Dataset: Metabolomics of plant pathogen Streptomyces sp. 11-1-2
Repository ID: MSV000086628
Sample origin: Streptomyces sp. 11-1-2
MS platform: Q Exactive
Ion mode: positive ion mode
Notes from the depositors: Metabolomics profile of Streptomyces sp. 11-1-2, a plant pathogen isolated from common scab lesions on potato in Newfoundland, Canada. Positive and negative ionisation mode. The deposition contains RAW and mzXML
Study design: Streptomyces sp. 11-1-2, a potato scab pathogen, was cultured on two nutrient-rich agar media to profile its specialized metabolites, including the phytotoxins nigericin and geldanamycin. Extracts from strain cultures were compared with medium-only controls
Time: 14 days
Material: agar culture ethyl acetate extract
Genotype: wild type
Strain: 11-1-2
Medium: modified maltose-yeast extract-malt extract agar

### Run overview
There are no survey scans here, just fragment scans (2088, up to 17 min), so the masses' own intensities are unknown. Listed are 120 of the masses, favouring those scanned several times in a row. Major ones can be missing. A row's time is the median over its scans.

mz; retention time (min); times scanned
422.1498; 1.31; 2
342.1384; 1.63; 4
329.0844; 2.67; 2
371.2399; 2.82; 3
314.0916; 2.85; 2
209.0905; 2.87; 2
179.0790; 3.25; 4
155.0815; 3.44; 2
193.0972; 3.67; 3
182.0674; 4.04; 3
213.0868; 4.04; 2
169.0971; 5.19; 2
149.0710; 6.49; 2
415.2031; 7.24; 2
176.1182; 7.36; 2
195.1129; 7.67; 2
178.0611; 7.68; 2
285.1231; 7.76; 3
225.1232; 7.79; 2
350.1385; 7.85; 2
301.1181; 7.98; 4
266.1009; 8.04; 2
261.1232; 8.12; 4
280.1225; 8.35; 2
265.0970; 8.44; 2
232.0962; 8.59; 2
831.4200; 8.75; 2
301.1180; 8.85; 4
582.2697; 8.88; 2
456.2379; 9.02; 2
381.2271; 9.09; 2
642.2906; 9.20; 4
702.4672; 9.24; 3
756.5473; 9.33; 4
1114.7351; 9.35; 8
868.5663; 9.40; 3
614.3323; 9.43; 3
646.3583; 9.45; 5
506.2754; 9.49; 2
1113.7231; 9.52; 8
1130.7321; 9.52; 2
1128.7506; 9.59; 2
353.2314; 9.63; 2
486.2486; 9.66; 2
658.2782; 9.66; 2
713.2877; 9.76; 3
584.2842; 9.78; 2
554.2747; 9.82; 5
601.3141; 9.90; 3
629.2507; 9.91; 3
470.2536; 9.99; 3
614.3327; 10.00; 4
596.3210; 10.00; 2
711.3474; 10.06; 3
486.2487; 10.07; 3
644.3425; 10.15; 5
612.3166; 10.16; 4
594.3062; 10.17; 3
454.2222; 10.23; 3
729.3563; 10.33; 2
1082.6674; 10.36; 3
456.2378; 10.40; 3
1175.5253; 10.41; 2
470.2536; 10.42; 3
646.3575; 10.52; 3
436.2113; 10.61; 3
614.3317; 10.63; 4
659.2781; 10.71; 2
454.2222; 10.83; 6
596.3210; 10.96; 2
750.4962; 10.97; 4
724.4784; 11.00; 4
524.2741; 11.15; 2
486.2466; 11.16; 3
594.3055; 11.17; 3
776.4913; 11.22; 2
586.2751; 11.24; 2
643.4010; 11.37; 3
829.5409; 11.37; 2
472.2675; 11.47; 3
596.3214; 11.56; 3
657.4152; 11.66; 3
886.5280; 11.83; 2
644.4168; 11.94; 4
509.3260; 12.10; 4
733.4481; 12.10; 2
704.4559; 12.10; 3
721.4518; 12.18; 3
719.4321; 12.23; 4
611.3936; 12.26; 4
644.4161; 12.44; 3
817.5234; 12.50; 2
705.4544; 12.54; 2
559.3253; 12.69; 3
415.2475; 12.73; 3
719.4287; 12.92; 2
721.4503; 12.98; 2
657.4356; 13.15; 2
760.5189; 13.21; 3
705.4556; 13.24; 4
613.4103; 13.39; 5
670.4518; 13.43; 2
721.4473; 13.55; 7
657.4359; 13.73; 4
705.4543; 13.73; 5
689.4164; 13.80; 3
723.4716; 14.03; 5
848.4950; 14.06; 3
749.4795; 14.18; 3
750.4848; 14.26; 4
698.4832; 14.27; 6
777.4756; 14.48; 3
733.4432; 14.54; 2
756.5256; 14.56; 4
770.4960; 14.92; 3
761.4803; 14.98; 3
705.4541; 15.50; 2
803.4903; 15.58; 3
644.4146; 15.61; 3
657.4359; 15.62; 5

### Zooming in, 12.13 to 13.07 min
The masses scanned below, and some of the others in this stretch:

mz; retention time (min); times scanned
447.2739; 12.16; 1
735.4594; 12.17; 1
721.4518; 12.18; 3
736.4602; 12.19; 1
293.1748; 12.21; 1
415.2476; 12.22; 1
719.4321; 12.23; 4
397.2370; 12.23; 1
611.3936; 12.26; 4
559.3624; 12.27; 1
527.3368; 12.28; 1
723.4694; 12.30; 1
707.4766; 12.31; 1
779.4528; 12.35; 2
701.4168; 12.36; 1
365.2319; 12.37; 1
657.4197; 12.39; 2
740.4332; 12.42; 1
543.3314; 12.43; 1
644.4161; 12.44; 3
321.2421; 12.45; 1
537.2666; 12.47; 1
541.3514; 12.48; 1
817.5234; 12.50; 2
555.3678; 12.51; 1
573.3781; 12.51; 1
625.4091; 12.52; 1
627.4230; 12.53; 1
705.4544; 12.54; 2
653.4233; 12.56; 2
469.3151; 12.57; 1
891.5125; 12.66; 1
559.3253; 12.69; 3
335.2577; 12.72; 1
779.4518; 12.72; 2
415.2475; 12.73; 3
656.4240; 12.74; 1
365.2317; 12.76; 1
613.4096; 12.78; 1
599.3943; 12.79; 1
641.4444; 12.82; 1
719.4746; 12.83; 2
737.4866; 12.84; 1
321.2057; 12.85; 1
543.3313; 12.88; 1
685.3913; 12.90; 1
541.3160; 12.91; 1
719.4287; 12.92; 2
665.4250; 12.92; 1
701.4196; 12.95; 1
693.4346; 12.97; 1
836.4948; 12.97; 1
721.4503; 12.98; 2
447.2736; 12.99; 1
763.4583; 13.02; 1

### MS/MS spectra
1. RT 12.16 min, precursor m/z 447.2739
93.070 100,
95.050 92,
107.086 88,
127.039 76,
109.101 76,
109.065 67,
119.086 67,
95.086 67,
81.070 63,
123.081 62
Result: Tentative composition C26H39O6+. Confidence 0.86.
Fragment ions: 81.070: C6H9+; 93.070: C7H9+; 95.050: C6H7O+; 95.086: C7H11+; 107.086: C8H11+; 109.065: C7H9O+; 109.101: C8H13+; 119.086: C9H11+; 123.081: C8H11O+; 127.039: C6H7O3+

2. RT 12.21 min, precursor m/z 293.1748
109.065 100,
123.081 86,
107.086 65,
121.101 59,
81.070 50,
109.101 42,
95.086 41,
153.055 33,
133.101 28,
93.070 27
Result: Composition C17H25O4+; not identified further. Confidence 0.99.
Fragment ions: 81.070: C6H9+; 93.070: C7H9+; 95.086: C7H11+; 107.086: C8H11+; 109.065: C7H9O+; 109.101: C8H13+; 121.101: C9H13+; 123.081: C8H11O+; 133.101: C10H13+; 153.055: C8H9O3+

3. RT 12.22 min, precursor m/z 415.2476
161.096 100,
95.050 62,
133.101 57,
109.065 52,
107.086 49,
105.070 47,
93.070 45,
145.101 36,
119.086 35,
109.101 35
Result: Composition C25H35O5+; not identified further. Confidence 0.98.
Fragment ions: 93.070: C7H9+; 95.050: C6H7O+; 105.070: C8H9+; 107.086: C8H11+; 109.065: C7H9O+; 109.101: C8H13+; 119.086: C9H11+; 133.101: C10H13+; 145.101: C11H13+; 161.096: C11H13O+

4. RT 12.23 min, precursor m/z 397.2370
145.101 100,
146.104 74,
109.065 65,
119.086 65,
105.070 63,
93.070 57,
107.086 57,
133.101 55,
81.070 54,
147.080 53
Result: Tentative composition C25H33O4+. Confidence 0.80.
Fragment ions: 81.070: C6H9+; 93.070: C7H9+; 105.070: C8H9+; 107.086: C8H11+; 109.065: C7H9O+; 119.086: C9H11+; 133.101: C10H13+; 145.101: C11H13+; 147.080: C10H11O+
Chance of each structure for C25H32O4 [M+H]+: CC(C=CC=C(C)CCCc1ccoc1)=CCCC(C)C=C1OC(=O)C(C)=C1O 0.15; CC(=CC1C=C(C)C2CCC(C)C2C12OC(O)=C(C)C2=O)CCCc1ccoc1 0.09; CC(=CC=CC1(C)CCCc2ccoc21)CCCC(C)C=C1OC(=O)C(C)=C1O 0.04; other 0.72

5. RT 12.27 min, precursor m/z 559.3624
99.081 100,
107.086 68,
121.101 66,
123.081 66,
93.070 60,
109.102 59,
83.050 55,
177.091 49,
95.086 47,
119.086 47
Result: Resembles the [M+H-H2O]+ spectrum of alisol A 24-acetate (CC(=O)OC(C(O)CC(C)C1=C2CC(O)C3C4(C)CCC(=O)C(C)(C)C4CCC3(C)C2(C)CC1)C(C)(C)O, m/z 515.3731); the precursor differs by +CO2. 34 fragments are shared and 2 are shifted. That gives C33H51O7+. Treat the relationship as a lead only.
Fragment ions: 83.050: C5H7O+; 93.070: C7H9+; 95.086: C7H11+; 107.086: C8H11+; 109.102: C8H13+; 119.086: C9H11+; 121.101: C9H13+; 123.081: C8H11O+; 177.091: C11H13O2+

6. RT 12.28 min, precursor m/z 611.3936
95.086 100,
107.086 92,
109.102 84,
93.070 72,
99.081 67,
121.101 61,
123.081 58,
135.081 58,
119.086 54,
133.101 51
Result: Tentative formulas, best first: C37H55O7+ 0.81. Top candidate: [M+H]+ of C37H54O7. Assuming C37H55O7+: peaks explained: 135.081 C9H11O+, 133.101 C10H13+, 123.081 C8H11O+, 121.101 C9H13+, 119.086 C9H11+, 109.102 C8H13+, 107.086 C8H11+, 99.081 C6H11O+, 95.086 C7H11+, 93.070 C7H9+. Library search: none.

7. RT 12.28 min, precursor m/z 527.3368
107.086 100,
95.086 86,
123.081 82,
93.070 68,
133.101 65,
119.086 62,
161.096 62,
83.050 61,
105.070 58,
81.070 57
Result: Tentative composition C32H47O6+. Confidence 0.82.
Fragment ions: 81.070: C6H9+; 83.050: C5H7O+; 93.070: C7H9+; 95.086: C7H11+; 105.070: C8H9+; 107.086: C8H11+; 119.086: C9H11+; 123.081: C8H11O+; 133.101: C10H13+; 161.096: C11H13O+

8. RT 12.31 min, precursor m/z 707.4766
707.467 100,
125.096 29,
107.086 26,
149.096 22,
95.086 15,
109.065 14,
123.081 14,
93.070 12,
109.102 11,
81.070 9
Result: By mass alone: 149.096 C10H13O+, 125.096 C8H13O+, 123.081 C8H11O+, 109.102 C8H13+, 109.065 C7H9O+, 107.086 C8H11+, 95.086 C7H11+, 93.070 C7H9+, 81.070 C6H9+. Formula: undetermined. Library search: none.

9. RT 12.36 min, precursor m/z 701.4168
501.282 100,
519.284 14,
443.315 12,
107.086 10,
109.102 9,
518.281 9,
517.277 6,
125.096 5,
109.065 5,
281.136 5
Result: By mass alone: 125.096 C8H13O+, 109.102 C8H13+, 107.086 C8H11+. Formula: undetermined. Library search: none.

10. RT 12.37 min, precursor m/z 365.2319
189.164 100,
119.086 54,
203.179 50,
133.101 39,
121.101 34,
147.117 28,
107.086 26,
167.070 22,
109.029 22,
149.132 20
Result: Composition C21H33O5+; not identified further. Confidence 1.00.
Fragment ions: 107.086: C8H11+; 109.029: C6H5O2+; 119.086: C9H11+; 121.101: C9H13+; 133.101: C10H13+; 147.117: C11H15+; 149.132: C11H17+; 167.070: C9H11O3+; 189.164: C14H21+; 203.179: C15H23+

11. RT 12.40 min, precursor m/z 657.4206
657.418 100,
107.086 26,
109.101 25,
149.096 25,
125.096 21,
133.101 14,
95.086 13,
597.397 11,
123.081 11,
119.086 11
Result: Tentative formulas, best first: C35H61O11+ 0.83. Top candidate: [M+H]+ of C35H60O11. Assuming C35H61O11+: peaks explained: 149.096 C10H13O+, 133.101 C10H13+, 125.096 C8H13O+, 123.081 C8H11O+, 119.086 C9H11+, 109.101 C8H13+, 107.086 C8H11+, 95.086 C7H11+. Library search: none.

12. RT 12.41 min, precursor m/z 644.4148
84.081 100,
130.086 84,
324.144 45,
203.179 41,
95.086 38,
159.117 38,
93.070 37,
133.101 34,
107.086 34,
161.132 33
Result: Composition C37H58NO8+; not identified further. Confidence 0.98.
Fragment ions: 84.081: C5H10N+; 93.070: C7H9+; 95.086: C7H11+; 107.086: C8H11+; 130.086: C6H12NO2+; 133.101: C10H13+; 159.117: C12H15+; 161.132: C12H17+; 203.179: C15H23+; 324.144: C16H22NO6+

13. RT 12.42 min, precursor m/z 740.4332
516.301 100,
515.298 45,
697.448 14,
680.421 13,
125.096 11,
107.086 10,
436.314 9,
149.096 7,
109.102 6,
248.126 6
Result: Tentative composition C40H63NNaO10+.

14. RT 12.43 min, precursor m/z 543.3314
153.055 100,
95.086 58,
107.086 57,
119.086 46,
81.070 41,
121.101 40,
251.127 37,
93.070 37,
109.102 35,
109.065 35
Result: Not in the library, but it fragments like carbenoxolone (CC1(C(=O)O)CCC2(C)CCC3(C)C(=CC(=O)C4C5(C)CCC(OC(=O)CCC(=O)O)C(C)(C)C5CCC43C)C2C1) offset by -28.0313 = -C2H4. (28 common, 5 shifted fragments) Formula C32H46O7, [M+H]+. Treat the relationship as a lead only.
Fragment ions: 81.070: C6H9+; 93.070: C7H9+; 95.086: C7H11+; 107.086: C8H11+; 109.065: C7H9O+; 109.102: C8H13+; 119.086: C9H11+; 121.101: C9H13+

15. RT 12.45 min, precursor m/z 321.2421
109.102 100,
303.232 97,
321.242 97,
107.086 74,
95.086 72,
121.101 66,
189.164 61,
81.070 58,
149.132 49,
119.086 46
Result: Composition C20H33O3+; not identified further. Confidence 1.00.
Fragment ions: 81.070: C6H9+; 95.086: C7H11+; 107.086: C8H11+; 109.102: C8H13+; 119.086: C9H11+; 121.101: C9H13+; 149.132: C11H17+; 189.164: C14H21+; 303.232: C20H31O2+; 321.242: C20H33O3+ (precursor)

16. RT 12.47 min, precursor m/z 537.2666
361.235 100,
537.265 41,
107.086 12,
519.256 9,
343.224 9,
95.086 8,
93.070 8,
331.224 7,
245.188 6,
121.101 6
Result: Likely formula C26H42O10 ([M+Na]+, ion C26H42NaO10+). Confidence 0.99.
Fragment ions: 93.070: C7H9+; 95.086: C7H11+; 107.086: C8H11+; 121.101: C9H13+; 245.188: C15H26NaO+; 331.224: C19H32NaO3+; 343.224: C20H32NaO3+; 361.235: C20H34NaO4+; 519.256: C26H40NaO9+; 537.265: C26H42NaO10+ (precursor)

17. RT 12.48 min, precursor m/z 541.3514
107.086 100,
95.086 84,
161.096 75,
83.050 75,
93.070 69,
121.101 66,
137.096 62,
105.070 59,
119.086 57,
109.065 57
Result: Composition C33H49O6+; not identified further. Confidence 0.98.
Fragment ions: 83.050: C5H7O+; 93.070: C7H9+; 95.086: C7H11+; 105.070: C8H9+; 107.086: C8H11+; 109.065: C7H9O+; 119.086: C9H11+; 121.101: C9H13+; 137.096: C9H13O+; 161.096: C11H13O+

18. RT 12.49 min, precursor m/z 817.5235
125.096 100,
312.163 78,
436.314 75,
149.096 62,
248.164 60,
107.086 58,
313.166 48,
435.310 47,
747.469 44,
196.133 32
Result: By mass alone: 149.096 C10H13O+, 125.096 C8H13O+, 107.086 C8H11+. Formula: undetermined. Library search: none.

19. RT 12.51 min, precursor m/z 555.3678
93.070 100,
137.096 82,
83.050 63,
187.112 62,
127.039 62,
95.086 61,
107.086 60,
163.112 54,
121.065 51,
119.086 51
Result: Composition C34H51O6+; not identified further. Confidence 0.96.
Fragment ions: 83.050: C5H7O+; 93.070: C7H9+; 95.086: C7H11+; 107.086: C8H11+; 119.086: C9H11+; 121.065: C8H9O+; 127.039: C6H7O3+; 137.096: C9H13O+; 163.112: C11H15O+; 187.112: C13H15O+

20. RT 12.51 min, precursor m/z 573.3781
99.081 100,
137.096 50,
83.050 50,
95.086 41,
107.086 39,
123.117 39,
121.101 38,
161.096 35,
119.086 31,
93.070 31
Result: Composition C34H53O7+; not identified further. Confidence 1.00.
Fragment ions: 83.050: C5H7O+; 93.070: C7H9+; 95.086: C7H11+; 99.081: C6H11O+; 107.086: C8H11+; 119.086: C9H11+; 121.101: C9H13+; 123.117: C9H15+; 137.096: C9H13O+; 161.096: C11H13O+

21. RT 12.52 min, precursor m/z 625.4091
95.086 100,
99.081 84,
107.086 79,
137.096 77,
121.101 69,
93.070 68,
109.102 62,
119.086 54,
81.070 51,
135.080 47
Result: Tentative formulas, best first: C38H57O7+ 0.76. Top candidate: [M+H]+ of C38H56O7. Assuming C38H57O7+: assigned product ions: 137.096 C9H13O+, 135.080 C9H11O+, 121.101 C9H13+, 119.086 C9H11+, 109.102 C8H13+, 107.086 C8H11+, 99.081 C6H11O+, 95.086 C7H11+, 93.070 C7H9+, 81.070 C6H9+. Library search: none.

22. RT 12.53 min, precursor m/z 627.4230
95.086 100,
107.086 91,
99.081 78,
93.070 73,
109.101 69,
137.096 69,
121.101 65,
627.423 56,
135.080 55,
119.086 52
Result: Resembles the [M+H]+ spectrum of carbenoxolone (CC1(C(=O)O)CCC2(C)CCC3(C)C(=CC(=O)C4C5(C)CCC(OC(=O)CCC(=O)O)C(C)(C)C5CCC43C)C2C1, m/z 571.3629); the precursor differs by +C4H8. 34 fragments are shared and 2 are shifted. Formula C38H58O7, [M+H]+. Treat the relationship as a lead only.
Fragment ions: 93.070: C7H9+; 95.086: C7H11+; 107.086: C8H11+; 109.101: C8H13+; 119.086: C9H11+; 121.101: C9H13+; 135.080: C9H11O+; 627.423: C38H59O7+ (precursor)

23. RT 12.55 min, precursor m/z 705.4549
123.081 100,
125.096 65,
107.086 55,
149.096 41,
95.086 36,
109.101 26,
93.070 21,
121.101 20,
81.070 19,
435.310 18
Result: By mass alone: 149.096 C10H13O+, 125.096 C8H13O+, 123.081 C8H11O+, 121.101 C9H13+, 109.101 C8H13+, 107.086 C8H11+, 95.086 C7H11+, 93.070 C7H9+, 81.070 C6H9+. Formula: undetermined. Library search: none.

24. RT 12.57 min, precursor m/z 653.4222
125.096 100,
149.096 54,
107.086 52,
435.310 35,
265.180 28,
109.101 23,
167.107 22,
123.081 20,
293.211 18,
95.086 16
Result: By mass alone: 149.096 C10H13O+, 125.096 C8H13O+, 123.081 C8H11O+, 109.101 C8H13+, 107.086 C8H11+, 95.086 C7H11+. Formula: undetermined. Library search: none.

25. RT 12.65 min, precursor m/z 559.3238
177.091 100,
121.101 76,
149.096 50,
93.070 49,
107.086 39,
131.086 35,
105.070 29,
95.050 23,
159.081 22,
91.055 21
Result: By mass alone: 149.096 C10H13O+, 131.086 C10H11+, 121.101 C9H13+, 107.086 C8H11+, 105.070 C8H9+, 95.050 C6H7O+, 93.070 C7H9+, 91.055 C7H7+. Tentative formulas, best first: C25H52O11P+ 0.36; C30H48NaO8+ 0.19. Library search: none.

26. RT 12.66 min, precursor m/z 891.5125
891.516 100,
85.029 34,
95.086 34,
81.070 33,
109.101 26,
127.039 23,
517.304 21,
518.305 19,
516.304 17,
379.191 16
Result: By mass alone: 127.039 C6H7O3+, 109.101 C8H13+, 95.086 C7H11+, 85.029 C4H5O2+, 81.070 C6H9+. Formula: undetermined. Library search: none.

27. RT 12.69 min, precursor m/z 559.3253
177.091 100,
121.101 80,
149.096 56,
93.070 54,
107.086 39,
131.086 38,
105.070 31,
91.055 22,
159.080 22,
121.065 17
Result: By mass alone: 149.096 C10H13O+, 131.086 C10H11+, 121.101 C9H13+, 121.065 C8H9O+, 107.086 C8H11+, 105.070 C8H9+, 93.070 C7H9+, 91.055 C7H7+. Tentative formulas, best first: C32H47O8+ 0.38; C24H51N2O10S+ 0.08. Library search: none.

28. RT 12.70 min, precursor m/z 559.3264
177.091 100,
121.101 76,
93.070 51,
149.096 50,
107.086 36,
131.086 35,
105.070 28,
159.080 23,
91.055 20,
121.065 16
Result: Tentative formulas, best first: C32H47O8+ 0.90. Top candidate: [M+H]+ of C32H46O8. Assuming C32H47O8+: fragments: 177.091 C11H13O2+, 159.080 C11H11O+, 149.096 C10H13O+, 131.086 C10H11+, 121.101 C9H13+, 121.065 C8H9O+, 107.086 C8H11+, 105.070 C8H9+, 93.070 C7H9+, 91.055 C7H7+. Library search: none.

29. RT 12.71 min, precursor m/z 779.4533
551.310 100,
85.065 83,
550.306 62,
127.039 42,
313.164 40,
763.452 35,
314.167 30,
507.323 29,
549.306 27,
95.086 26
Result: By mass alone: 127.039 C6H7O3+, 95.086 C7H11+, 85.065 C5H9O+. Formula: undetermined. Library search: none.

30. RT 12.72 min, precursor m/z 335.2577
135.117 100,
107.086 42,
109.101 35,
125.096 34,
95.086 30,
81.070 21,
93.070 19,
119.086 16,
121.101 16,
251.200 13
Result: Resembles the [M+H-H2O]+ spectrum of FA 18:3;O (m/z 277.2162); the precursor differs by +C3H6O. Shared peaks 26, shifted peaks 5. That gives C21H35O3+. The formula is firmer than the structure.
Fragment ions: 81.070: C6H9+; 93.070: C7H9+; 95.086: C7H11+; 107.086: C8H11+; 109.101: C8H13+; 119.086: C9H11+; 121.101: C9H13+; 125.096: C8H13O+; 135.117: C10H15+

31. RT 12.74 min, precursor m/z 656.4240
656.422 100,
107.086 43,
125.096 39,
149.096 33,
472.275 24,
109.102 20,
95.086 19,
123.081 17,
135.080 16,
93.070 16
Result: By mass alone: 149.096 C10H13O+, 135.080 C9H11O+, 125.096 C8H13O+, 123.081 C8H11O+, 109.102 C8H13+, 107.086 C8H11+, 95.086 C7H11+, 93.070 C7H9+. Formula: undetermined. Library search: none.

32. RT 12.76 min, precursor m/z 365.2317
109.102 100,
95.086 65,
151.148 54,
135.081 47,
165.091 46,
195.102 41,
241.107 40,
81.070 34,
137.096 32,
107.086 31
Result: Likely formula C21H32O5 ([M+H]+, ion C21H33O5+). Confidence 0.72.
Fragment ions: 81.070: C6H9+; 95.086: C7H11+; 107.086: C8H11+; 109.102: C8H13+; 135.081: C9H11O+; 137.096: C9H13O+; 151.148: C11H19+; 165.091: C10H13O2+; 195.102: C11H15O3+; 241.107: C12H17O5+

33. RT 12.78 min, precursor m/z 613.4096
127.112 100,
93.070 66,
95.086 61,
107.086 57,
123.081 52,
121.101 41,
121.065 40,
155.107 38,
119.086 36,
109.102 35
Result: Likely formula C37H56O7 ([M+H]+, ion C37H57O7+). Confidence 0.79.
Fragment ions: 93.070: C7H9+; 95.086: C7H11+; 107.086: C8H11+; 109.102: C8H13+; 119.086: C9H11+; 121.065: C8H9O+; 121.101: C9H13+; 123.081: C8H11O+; 127.112: C8H15O+; 155.107: C9H15O2+

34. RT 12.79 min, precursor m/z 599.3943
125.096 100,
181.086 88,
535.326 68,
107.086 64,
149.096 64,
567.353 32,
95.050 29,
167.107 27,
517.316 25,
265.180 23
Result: Composition C36H55O7+; not identified further. Confidence 0.93.
Fragment ions: 95.050: C6H7O+; 107.086: C8H11+; 125.096: C8H13O+; 149.096: C10H13O+; 167.107: C10H15O2+; 181.086: C10H13O3+; 265.180: C16H25O3+; 517.316: C30H45O7+

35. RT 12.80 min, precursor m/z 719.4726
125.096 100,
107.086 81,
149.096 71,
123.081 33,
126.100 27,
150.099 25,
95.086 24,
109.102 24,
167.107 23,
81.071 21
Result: Composition C41H67O10+; not identified further. This ion alone may not settle the call. Confidence 0.90.
Fragment ions: 81.071: C6H9+; 95.086: C7H11+; 107.086: C8H11+; 109.102: C8H13+; 123.081: C8H11O+; 125.096: C8H13O+; 149.096: C10H13O+; 167.107: C10H15O2+

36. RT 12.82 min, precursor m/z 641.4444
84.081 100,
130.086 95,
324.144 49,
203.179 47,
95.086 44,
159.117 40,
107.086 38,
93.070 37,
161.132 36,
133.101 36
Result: By mass alone: 161.132 C12H17+, 159.117 C12H15+, 133.101 C10H13+, 130.086 C6H12NO2+, 107.086 C8H11+, 95.086 C7H11+, 93.070 C7H9+, 84.081 C5H10N+. Formula: undetermined. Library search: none.

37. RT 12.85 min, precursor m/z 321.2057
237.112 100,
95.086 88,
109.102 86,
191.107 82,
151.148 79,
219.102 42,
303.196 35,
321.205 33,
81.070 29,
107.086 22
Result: Composition C19H29O4+; not identified further. Confidence 1.00.
Fragment ions: 81.070: C6H9+; 95.086: C7H11+; 107.086: C8H11+; 109.102: C8H13+; 151.148: C11H19+; 191.107: C12H15O2+; 219.102: C13H15O3+; 237.112: C13H17O4+; 303.196: C19H27O3+; 321.205: C19H29O4+ (precursor)

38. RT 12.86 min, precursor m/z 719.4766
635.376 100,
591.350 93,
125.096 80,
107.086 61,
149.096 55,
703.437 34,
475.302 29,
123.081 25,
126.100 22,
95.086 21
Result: By mass alone: 149.096 C10H13O+, 125.096 C8H13O+, 123.081 C8H11O+, 107.086 C8H11+, 95.086 C7H11+. Formula: undetermined. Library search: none.

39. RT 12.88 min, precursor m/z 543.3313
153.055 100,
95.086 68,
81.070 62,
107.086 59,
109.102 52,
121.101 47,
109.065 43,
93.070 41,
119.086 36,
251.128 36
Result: Composition C32H47O7+; not identified further. Confidence 0.99.
Fragment ions: 81.070: C6H9+; 93.070: C7H9+; 95.086: C7H11+; 107.086: C8H11+; 109.065: C7H9O+; 109.102: C8H13+; 119.086: C9H11+; 121.101: C9H13+; 153.055: C8H9O3+; 251.128: C14H19O4+

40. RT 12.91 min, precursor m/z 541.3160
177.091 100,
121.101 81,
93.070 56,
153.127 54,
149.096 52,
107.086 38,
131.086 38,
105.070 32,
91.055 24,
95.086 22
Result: Tentative composition C32H45O7+. Confidence 0.86.
Fragment ions: 91.055: C7H7+; 93.070: C7H9+; 95.086: C7H11+; 105.070: C8H9+; 107.086: C8H11+; 121.101: C9H13+; 131.086: C10H11+; 149.096: C10H13O+; 153.127: C10H17O+; 177.091: C11H13O2+

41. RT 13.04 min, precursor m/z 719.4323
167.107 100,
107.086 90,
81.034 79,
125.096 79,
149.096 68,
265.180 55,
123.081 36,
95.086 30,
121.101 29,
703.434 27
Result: By mass alone: 149.096 C10H13O+, 125.096 C8H13O+, 123.081 C8H11O+, 121.101 C9H13+, 107.086 C8H11+, 95.086 C7H11+, 81.034 C5H5O+. Tentative formulas, best first: C35H63N2O13+ 0.29. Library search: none.

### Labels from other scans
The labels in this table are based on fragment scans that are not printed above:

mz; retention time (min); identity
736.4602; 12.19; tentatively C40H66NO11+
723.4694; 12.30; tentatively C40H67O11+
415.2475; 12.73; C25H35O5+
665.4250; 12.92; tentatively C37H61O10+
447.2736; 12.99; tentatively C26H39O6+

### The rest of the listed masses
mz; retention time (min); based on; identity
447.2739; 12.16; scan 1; tentatively C26H39O6+
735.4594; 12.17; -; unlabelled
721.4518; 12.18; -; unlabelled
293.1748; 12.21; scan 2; C17H25O4+
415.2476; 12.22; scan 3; C25H35O5+
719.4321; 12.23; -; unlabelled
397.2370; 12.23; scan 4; tentatively C25H33O4+
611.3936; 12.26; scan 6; unlabelled
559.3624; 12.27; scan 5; C33H51O7+
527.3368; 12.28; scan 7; tentatively C32H47O6+
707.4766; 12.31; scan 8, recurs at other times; unlabelled (perhaps background, or a peak's tail)
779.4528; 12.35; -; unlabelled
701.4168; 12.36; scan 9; unlabelled
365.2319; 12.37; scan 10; C21H33O5+
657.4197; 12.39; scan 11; unlabelled
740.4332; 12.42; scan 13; tentatively C40H63NNaO10+
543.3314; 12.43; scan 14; probably C32H46O7 [M+H]+
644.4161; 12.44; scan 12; C37H58NO8+
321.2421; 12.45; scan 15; C20H33O3+
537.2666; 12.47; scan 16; probably C26H42O10 [M+Na]+
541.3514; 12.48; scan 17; C33H49O6+
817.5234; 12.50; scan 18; unlabelled
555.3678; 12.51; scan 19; C34H51O6+
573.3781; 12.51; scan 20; C34H53O7+
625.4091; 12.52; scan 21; unlabelled
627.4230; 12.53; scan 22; probably C38H58O7 [M+H]+
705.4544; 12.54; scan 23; unlabelled
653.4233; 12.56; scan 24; unlabelled
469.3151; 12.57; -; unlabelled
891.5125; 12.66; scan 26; unlabelled
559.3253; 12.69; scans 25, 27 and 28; unlabelled
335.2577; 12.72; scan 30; C21H35O3+
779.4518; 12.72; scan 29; unlabelled
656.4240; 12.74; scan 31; unlabelled
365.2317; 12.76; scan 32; probably C21H32O5 [M+H]+
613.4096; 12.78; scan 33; probably C37H56O7 [M+H]+
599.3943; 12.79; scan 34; C36H55O7+
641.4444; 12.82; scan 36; unlabelled
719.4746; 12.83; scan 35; probably C41H67O10+
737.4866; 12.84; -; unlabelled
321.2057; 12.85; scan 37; C19H29O4+
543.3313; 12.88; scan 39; C32H47O7+
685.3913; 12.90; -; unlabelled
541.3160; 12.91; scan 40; tentatively C32H45O7+
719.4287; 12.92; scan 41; unlabelled
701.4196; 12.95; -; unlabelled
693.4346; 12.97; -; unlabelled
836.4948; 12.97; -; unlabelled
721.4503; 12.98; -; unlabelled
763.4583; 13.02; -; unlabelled